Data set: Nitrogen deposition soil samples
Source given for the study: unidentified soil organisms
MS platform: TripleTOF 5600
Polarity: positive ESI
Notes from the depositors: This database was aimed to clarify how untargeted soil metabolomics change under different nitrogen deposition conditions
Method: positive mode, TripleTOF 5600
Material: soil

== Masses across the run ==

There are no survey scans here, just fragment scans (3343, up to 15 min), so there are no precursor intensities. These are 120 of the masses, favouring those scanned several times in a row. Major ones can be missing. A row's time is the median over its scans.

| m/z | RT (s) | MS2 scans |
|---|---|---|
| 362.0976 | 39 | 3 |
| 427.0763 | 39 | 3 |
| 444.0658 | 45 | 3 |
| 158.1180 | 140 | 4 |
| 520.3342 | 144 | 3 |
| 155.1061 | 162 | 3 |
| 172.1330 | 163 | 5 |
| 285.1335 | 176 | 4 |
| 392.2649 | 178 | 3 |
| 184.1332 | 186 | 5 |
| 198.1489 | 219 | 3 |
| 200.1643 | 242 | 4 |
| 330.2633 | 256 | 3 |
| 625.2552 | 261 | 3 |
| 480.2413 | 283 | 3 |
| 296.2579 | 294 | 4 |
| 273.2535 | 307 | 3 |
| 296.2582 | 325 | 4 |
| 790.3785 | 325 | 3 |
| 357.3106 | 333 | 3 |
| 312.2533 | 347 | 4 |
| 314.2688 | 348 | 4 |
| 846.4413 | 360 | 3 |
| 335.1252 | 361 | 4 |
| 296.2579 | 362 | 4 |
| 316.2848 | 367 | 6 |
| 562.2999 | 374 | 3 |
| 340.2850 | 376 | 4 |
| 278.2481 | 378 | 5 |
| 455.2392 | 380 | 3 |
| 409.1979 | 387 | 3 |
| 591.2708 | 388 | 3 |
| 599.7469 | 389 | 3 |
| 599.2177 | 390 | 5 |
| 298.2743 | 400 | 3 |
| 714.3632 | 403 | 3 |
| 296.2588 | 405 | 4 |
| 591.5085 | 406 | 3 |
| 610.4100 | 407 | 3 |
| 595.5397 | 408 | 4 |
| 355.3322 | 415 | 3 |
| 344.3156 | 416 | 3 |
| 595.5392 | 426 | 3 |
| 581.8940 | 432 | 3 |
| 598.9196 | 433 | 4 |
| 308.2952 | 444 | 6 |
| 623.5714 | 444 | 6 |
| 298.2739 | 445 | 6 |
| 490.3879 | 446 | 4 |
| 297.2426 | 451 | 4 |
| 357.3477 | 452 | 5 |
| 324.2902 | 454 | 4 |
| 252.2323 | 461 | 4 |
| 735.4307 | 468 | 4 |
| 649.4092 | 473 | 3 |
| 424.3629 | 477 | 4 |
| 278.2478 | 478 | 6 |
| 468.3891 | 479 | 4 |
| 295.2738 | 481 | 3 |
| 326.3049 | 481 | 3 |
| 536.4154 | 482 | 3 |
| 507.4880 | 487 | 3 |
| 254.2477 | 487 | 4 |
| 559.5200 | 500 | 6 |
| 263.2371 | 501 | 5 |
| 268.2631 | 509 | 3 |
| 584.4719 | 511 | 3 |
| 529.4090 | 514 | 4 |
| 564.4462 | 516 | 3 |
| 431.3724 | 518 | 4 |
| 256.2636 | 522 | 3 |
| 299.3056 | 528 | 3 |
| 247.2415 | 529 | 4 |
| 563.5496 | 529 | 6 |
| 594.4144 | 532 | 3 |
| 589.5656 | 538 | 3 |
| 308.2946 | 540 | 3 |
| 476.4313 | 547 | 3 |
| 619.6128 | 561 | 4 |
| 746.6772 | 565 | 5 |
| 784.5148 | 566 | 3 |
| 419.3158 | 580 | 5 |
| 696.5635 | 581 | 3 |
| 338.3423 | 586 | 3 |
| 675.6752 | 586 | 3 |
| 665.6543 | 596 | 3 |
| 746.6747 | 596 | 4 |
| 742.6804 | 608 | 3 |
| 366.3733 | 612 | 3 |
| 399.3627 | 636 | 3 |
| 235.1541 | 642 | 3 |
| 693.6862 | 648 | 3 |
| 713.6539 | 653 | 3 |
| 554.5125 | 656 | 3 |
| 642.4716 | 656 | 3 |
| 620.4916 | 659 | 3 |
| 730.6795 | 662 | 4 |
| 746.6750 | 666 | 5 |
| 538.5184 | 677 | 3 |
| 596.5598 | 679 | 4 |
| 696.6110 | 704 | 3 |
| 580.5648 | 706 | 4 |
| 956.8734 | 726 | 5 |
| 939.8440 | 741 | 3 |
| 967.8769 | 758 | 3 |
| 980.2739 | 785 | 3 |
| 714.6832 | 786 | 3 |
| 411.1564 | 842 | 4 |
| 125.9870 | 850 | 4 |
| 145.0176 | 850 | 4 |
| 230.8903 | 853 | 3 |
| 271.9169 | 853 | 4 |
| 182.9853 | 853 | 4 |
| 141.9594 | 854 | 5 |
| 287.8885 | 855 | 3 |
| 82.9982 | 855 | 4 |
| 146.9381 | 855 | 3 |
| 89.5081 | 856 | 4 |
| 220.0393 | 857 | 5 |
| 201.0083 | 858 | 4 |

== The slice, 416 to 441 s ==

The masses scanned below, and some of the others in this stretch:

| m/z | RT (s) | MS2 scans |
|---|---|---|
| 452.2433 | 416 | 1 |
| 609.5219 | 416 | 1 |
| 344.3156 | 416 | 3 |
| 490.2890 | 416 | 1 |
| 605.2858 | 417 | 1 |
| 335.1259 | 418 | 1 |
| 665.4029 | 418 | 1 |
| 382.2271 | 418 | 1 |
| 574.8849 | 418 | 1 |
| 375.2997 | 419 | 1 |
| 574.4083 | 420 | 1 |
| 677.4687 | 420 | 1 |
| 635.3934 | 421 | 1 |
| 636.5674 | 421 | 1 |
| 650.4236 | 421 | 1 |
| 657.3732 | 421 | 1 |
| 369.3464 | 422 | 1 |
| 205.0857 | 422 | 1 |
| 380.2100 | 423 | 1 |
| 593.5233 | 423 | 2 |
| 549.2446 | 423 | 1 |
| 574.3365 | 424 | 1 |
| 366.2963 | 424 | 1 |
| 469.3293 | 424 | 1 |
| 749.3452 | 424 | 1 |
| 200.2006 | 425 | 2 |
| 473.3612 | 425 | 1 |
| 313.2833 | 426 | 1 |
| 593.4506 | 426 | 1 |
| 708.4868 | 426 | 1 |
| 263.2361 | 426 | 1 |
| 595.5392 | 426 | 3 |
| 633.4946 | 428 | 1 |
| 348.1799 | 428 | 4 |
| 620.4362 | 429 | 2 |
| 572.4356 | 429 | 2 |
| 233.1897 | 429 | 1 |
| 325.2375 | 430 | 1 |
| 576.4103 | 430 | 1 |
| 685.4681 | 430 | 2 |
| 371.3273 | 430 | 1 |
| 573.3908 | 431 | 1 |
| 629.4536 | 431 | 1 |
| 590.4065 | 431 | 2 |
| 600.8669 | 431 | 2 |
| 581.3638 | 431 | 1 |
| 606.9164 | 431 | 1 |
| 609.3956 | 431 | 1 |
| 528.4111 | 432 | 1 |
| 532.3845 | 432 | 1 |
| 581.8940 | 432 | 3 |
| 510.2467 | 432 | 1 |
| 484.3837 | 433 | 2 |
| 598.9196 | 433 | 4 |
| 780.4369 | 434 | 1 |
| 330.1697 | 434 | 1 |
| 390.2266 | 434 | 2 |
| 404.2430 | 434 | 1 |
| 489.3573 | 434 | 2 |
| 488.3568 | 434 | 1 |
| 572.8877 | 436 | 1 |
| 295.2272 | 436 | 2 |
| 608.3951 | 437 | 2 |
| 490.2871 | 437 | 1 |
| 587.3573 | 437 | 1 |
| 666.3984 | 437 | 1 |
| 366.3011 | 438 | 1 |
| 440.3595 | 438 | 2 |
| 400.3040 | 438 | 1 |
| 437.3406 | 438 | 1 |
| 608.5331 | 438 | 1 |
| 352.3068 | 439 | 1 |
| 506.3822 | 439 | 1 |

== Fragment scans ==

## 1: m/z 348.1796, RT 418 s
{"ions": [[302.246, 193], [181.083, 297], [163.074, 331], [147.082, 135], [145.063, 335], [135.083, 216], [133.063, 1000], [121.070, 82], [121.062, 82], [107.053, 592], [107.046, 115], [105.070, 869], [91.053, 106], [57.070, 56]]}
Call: Best ion formula, uncertain: C19H26NO5+. This ion alone may not settle the call. Much of the strong signal is not assigned to this ion.

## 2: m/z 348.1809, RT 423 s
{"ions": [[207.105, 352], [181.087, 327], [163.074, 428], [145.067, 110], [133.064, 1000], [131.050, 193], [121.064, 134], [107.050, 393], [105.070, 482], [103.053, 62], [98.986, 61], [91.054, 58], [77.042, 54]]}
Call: Ion formula C19H26NO5+; adduct and structure open. This scan alone may not settle the call.

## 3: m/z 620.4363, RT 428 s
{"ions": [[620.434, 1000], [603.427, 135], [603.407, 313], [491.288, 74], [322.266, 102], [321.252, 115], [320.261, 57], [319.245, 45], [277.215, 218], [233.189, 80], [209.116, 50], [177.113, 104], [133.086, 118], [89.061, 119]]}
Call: Ion formula C32H62NO10+; adduct and structure open.
Peak formulas, by exact mass: 620.434: precursor | 603.407: C32H59O10+ (NH3 lost) | 491.288: C24H43O10+ | 322.266: C24H34+• | 277.215: C18H29O2+ | 233.189: C16H25O+ | 177.113: C8H17O4+ | 133.086: C6H13O3+

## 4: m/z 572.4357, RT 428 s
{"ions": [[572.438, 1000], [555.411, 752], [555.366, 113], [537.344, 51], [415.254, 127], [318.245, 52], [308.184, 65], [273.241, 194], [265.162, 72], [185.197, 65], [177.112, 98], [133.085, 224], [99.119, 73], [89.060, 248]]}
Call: Best ion formula, uncertain: C28H62NO10+.
Possible structures for C28H58O10 [M+NH4]+ (probability): CCCCCCCCCCOCCOCCOCCOCCOCCOCCOCCOCCOCCO (0.20) | OCCOCCOCCOCCOCCCCCCCCCCCCOCCOCCOCCOCCO (0.03) | not listed (0.77)
Peak formulas, by exact mass: 572.438: precursor | 555.411: C28H59O10+ (NH3 lost) | 415.254: C18H39O10+ | 273.241: C16H33O3+ | 177.112: C8H17O4+ | 133.085: C6H13O3+ | 89.060: C4H9O2+

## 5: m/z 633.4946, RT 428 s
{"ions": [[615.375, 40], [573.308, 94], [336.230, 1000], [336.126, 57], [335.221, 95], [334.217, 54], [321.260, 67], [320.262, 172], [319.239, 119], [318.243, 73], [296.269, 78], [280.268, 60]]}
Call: Best ion formula, uncertain: C36H70KN2O4+. This ion alone may not settle the call.
Peak formulas, by exact mass: 335.221: C20H31O4+ | 318.243: C20H32NO2+

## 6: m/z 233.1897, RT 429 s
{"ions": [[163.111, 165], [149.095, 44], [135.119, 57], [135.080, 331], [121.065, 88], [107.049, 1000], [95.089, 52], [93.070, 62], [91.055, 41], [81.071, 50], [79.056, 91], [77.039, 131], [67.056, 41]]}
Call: Ion formula C16H25O+; adduct and structure open.
Peak formulas, by exact mass: 163.111: C11H15O+ (C5H10 lost) | 149.095: C10H13O+ (C6H12 lost) | 135.080: C9H11O+ (C7H14 lost) | 121.065: C8H9O+ | 107.049: C7H7O+ | 93.070: C7H9+ | 81.071: C6H9+ | 77.039: C6H5+

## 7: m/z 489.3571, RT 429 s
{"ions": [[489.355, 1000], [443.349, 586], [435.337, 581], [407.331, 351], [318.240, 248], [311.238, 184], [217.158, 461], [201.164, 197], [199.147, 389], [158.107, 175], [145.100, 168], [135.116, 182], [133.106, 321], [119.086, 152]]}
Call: Ion formula C30H49O5+; adduct and structure open.

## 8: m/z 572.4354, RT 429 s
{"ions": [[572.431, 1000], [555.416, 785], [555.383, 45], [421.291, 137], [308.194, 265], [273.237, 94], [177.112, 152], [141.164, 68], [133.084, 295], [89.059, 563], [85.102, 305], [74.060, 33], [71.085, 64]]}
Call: Fragments with one fitting formula: 141.164 C10H21+, 85.102 C6H13+, 71.085 C5H11+. No confident formula. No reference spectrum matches.

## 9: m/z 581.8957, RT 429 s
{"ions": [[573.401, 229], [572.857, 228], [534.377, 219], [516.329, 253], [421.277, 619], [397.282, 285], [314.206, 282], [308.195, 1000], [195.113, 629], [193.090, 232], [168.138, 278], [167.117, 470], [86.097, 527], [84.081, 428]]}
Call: Fragments with one fitting formula: 86.097 C5H12N+, 84.081 C5H10N+. Possible markers: 86.097 (leucine or isoleucine immonium), 84.081 (lysine or pipecolate immonium). No confident formula. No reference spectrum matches.

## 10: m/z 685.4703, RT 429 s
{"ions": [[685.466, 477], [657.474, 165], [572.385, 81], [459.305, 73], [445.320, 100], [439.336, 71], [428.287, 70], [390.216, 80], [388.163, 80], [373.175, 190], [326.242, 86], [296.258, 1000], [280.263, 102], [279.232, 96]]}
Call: Best ion formula, uncertain: C35H65N4O9+. This scan alone may not settle the call.
Possible structures for C35H61N3O9 [M+NH4]+ (probability): Enniatin I, CCC(C)C1OC(=O)C(C(C)C)N(C)C(=O)C(C(C)C)OC(=O)C(C(C)C)N(C)C(=O)C(C(C)CC)OC(=O)C(C(C)C)N(C)C1=O (0.06) | Enniatin A1, CCC(C)C1C(=O)OC(C(C)C)C(=O)N(C)C(C(C)CC)C(=O)OC(C(C)C)C(=O)N(C)C(C(C)C)C(=O)OC(C(C)C)C(=O)N1C (0.05) | not listed (0.89)
Peak formulas, by exact mass: 445.320: C27H43NO4+• | 439.336: C21H47N2O7+ | 428.287: C19H42NO9+ | 388.163: C17H26NO9+ | 296.258: C18H34NO2+ | 280.263: C18H34NO+ | 279.232: C18H31O2+

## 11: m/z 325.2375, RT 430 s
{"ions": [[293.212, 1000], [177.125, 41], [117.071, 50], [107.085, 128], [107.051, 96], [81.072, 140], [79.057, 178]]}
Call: Best ion formula, uncertain: C19H33O4+.
Peak formulas, by exact mass: 293.212: C18H29O3+ (CH4O lost) | 117.071: C9H9+ | 107.085: C8H11+

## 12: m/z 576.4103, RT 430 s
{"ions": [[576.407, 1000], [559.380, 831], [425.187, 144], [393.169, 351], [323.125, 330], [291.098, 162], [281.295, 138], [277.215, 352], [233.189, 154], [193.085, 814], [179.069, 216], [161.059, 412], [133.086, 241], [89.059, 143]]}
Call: Best ion formula, uncertain: C30H58NO9+. The call may need more than this one scan.

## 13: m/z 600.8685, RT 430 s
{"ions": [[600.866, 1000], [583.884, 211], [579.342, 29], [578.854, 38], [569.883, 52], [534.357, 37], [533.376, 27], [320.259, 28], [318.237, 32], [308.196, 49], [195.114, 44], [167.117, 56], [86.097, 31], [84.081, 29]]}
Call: Fragments with one fitting formula: 86.097 C5H12N+, 84.081 C5H10N+. No confident formula. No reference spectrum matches.

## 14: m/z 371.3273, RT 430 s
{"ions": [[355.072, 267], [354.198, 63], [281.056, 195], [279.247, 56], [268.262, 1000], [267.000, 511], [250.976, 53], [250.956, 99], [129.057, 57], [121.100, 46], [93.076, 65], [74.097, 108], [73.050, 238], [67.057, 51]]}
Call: Best ion formula, uncertain: C21H43N2O3+. Much of the strong signal is not assigned to this ion.

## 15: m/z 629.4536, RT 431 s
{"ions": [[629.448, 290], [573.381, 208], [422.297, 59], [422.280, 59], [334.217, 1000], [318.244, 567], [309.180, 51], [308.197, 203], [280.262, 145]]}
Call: Ranked ion formulas (unconfirmed): C37H61N2O6+, score 0.18. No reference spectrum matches.

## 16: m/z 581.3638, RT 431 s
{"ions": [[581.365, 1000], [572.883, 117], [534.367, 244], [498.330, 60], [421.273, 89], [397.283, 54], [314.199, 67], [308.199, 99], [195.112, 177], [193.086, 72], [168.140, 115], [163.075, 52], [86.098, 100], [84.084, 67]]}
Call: Fragments with one fitting formula: 168.140 C10H18NO+. No confident formula. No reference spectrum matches.

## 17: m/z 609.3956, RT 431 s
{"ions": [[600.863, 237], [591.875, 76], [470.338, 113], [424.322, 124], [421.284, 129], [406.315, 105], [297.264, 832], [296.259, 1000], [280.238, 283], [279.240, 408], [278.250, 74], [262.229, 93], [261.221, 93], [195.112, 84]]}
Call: Mass differences fit C8H13NO5 to 406.315. No confident formula. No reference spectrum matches.

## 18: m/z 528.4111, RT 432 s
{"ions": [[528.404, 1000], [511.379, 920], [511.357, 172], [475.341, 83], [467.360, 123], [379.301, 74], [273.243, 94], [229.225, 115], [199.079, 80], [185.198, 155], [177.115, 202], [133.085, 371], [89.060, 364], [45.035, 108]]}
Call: Fragments with one fitting formula: 89.060 C4H9O2+. Possible markers: 89.060 (polyethylene glycol unit). No confident formula. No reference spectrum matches.

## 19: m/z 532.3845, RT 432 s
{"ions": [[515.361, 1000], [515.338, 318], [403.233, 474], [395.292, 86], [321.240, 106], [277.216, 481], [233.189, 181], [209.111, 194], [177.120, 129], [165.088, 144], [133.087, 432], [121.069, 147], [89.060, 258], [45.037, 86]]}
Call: Mass differences fit NH3 to 515.361. Fragments with one fitting formula: 89.060 C4H9O2+. Possible markers: 89.060 (polyethylene glycol unit). No confident formula. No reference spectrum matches.

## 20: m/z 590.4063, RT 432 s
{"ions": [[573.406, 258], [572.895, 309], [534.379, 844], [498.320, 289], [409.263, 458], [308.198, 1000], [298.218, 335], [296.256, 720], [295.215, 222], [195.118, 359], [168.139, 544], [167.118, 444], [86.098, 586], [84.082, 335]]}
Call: Fragments with one fitting formula: 86.098 C5H12N+, 84.082 C5H10N+. Possible markers: 86.098 (leucine or isoleucine immonium), 84.082 (lysine or pipecolate immonium). No confident formula. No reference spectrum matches.

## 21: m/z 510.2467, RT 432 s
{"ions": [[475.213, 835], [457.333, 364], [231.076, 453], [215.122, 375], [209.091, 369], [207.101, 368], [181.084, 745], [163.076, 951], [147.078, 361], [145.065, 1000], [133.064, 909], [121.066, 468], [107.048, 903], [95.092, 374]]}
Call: Fragments with one fitting formula: 121.066 C8H9O+. No confident formula. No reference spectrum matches.

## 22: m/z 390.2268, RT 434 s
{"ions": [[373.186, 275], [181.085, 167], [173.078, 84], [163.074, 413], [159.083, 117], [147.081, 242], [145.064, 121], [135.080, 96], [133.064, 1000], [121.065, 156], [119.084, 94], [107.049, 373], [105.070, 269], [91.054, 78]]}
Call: Ion formula C22H32NO5+; adduct and structure open.
Peak formulas, by exact mass: 181.085: C10H13O3+ | 147.081: C10H11O+ | 145.064: C10H9O+ | 135.080: C9H11O+ | 133.064: C9H9O+ | 121.065: C8H9O+ | 107.049: C7H7O+ | 105.070: C8H9+ | 91.054: C7H7+

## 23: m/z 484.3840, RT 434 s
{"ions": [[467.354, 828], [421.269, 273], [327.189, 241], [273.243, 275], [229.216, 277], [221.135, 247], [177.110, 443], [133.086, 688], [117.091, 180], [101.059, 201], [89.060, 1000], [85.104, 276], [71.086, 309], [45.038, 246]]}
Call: [M+NH4]+ of C24H50O8; a weak lead is CCCCCCCCCCOCCOCCOCCOCCOCCOCCOCCO or something close to it. Likely class: Organooxygen compounds.
Peak formulas, by exact mass: 229.216: C14H29O2+ | 133.086: C6H13O3+ | 117.091: C6H13O2+ | 101.059: C5H9O2+ | 89.060: C4H9O2+ | 71.086: C5H11+

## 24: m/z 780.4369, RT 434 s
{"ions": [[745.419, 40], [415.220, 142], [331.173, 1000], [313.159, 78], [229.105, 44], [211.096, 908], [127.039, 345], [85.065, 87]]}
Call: Ion formula C37H66NO16+; adduct and structure open. Likely class: Saccharolipids.
Peak formulas, by exact mass: 313.159: C23H21O+ | 211.096: C11H15O4+ | 127.039: C6H7O3+ | 85.065: C5H9O+

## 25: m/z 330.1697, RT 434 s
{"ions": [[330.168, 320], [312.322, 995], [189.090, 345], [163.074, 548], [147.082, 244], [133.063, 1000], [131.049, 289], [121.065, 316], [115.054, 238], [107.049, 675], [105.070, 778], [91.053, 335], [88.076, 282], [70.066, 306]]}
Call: Ion formula C19H24NO4+; adduct and structure open.
Peak formulas, by exact mass: 330.168: precursor | 189.090: C12H13O2+ | 163.074: C10H11O2+ | 131.049: C9H7O+ | 121.065: C8H9O+ | 115.054: C9H7+ | 107.049: C7H7O+ | 105.070: C8H9+ | 91.053: C7H7+

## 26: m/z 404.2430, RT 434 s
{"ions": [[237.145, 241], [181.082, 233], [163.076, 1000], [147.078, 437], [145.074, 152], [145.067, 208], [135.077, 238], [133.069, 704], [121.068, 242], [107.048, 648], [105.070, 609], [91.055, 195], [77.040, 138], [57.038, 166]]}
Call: Best ion formula, uncertain: C23H34NO5+. This scan alone may not settle the call.

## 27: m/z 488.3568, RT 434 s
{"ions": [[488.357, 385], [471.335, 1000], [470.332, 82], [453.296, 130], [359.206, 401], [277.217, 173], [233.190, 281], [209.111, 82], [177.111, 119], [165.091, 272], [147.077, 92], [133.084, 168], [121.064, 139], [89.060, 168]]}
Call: Best ion formula, uncertain: C26H50NO7+. This scan alone may not settle the call.
Peak formulas, by exact mass: 488.357: precursor | 471.335: C26H47O7+ (NH3 lost) | 359.206: C18H31O7+ | 233.190: C16H25O+ | 165.091: C10H13O2+ | 121.064: C8H9O+

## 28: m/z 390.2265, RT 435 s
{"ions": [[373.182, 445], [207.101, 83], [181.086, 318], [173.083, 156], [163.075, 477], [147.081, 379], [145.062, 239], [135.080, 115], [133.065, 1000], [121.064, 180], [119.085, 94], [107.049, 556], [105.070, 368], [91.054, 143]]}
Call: Ion formula C22H32NO5+; adduct and structure open.
Peak formulas, by exact mass: 207.101: C12H15O3+ | 181.086: C10H13O3+ | 173.083: C11H11NO+• | 163.075: C10H11O2+ | 147.081: C10H11O+ | 135.080: C9H11O+ | 133.065: C9H9O+ | 121.064: C8H9O+ | 107.049: C7H7O+ | 105.070: C8H9+ | 91.054: C7H7+

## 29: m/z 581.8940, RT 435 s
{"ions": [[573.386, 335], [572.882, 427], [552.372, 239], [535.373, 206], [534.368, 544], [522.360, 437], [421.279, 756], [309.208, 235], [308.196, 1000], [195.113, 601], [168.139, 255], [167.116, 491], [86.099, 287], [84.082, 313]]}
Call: Fragments with one fitting formula: 168.139 C10H18NO+, 84.082 C5H10N+. Possible markers: 84.082 (lysine or pipecolate immonium). No confident formula. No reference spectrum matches.

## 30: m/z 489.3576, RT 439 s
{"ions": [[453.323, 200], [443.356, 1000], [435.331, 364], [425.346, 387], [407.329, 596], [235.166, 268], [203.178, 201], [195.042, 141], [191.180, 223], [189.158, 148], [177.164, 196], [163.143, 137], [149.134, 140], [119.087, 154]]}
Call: Best ion formula, uncertain: C30H49O5+. This ion alone may not settle the call.

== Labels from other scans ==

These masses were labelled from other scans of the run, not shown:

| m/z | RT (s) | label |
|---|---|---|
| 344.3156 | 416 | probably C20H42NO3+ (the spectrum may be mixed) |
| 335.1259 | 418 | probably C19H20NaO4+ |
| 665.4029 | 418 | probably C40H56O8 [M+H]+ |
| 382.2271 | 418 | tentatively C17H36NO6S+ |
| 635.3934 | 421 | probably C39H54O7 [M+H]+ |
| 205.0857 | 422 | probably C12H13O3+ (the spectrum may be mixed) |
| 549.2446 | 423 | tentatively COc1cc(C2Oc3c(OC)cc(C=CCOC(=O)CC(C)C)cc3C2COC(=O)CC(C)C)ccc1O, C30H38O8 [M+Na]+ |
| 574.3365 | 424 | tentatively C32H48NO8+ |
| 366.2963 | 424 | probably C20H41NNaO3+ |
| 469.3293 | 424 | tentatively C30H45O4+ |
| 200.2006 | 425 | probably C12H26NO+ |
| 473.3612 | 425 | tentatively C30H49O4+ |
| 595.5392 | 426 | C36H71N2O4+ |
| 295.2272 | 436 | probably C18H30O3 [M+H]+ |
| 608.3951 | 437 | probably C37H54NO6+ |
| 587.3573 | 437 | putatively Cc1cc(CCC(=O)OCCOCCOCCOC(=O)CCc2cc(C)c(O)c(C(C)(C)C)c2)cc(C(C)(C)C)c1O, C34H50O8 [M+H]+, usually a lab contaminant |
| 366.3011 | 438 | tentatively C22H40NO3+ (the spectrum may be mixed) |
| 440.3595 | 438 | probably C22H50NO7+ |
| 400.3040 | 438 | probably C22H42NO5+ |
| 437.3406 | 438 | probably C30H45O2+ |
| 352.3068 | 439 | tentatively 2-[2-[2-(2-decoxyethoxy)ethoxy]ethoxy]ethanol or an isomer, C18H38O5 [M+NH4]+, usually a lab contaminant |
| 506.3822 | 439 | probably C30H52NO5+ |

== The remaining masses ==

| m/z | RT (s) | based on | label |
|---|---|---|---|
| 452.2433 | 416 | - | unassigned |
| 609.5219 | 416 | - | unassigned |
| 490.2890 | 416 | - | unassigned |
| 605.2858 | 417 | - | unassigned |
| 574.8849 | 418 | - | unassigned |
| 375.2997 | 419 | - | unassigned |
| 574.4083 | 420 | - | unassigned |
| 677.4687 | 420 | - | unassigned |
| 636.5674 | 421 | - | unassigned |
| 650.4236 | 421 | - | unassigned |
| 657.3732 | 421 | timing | probably [M+Na]+ of the molecule that gives 635.3934 (C39H54O7) |
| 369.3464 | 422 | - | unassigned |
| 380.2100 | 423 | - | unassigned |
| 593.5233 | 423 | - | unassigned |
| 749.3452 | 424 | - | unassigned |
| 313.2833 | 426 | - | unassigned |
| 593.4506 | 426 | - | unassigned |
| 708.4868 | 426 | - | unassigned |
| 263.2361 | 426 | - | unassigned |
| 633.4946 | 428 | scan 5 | tentatively C36H70KN2O4+ |
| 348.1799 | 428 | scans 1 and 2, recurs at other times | tentatively C19H26NO5+ (the spectrum may be mixed) (perhaps background, or a peak's tail) |
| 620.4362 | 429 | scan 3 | C32H62NO10+ |
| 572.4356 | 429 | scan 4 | tentatively C28H62NO10+ |
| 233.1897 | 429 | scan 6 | C16H25O+ |
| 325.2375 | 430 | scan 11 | tentatively C19H33O4+ |
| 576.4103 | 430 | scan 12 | tentatively C30H58NO9+ |
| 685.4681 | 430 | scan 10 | tentatively C35H65N4O9+ |
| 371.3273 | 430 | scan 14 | tentatively C21H43N2O3+ (the spectrum may be mixed) |
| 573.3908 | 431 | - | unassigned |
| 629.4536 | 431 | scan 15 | unassigned |
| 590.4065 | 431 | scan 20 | unassigned |
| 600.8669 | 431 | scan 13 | unassigned |
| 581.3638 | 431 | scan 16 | unassigned |
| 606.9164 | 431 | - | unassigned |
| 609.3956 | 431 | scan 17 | unassigned |
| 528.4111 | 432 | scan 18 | unassigned |
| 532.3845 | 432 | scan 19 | unassigned |
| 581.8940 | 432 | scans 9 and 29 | unassigned |
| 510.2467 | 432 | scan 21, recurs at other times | unassigned (perhaps background, or a peak's tail) |
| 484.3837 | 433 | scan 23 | tentatively CCCCCCCCCCOCCOCCOCCOCCOCCOCCOCCO or an isomer, C24H50O8 [M+NH4]+, usually a lab contaminant |
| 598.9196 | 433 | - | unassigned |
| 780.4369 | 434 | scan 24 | C37H66NO16+ |
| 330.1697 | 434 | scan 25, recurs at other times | C19H24NO4+ (perhaps background, or a peak's tail) |
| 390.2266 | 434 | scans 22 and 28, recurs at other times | C22H32NO5+ (perhaps background, or a peak's tail) |
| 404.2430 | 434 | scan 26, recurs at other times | tentatively C23H34NO5+ (perhaps background, or a peak's tail) |
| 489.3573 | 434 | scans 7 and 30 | probably C30H49O5+ |
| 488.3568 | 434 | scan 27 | tentatively C26H50NO7+ |
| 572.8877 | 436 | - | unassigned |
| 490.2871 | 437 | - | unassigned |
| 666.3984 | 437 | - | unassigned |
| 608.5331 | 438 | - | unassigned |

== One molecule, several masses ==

- At 421 s, 2 masses probably come from one molecule, C39H54O7: 635.3934 [M+H]+ and 657.3732 [M+Na]+.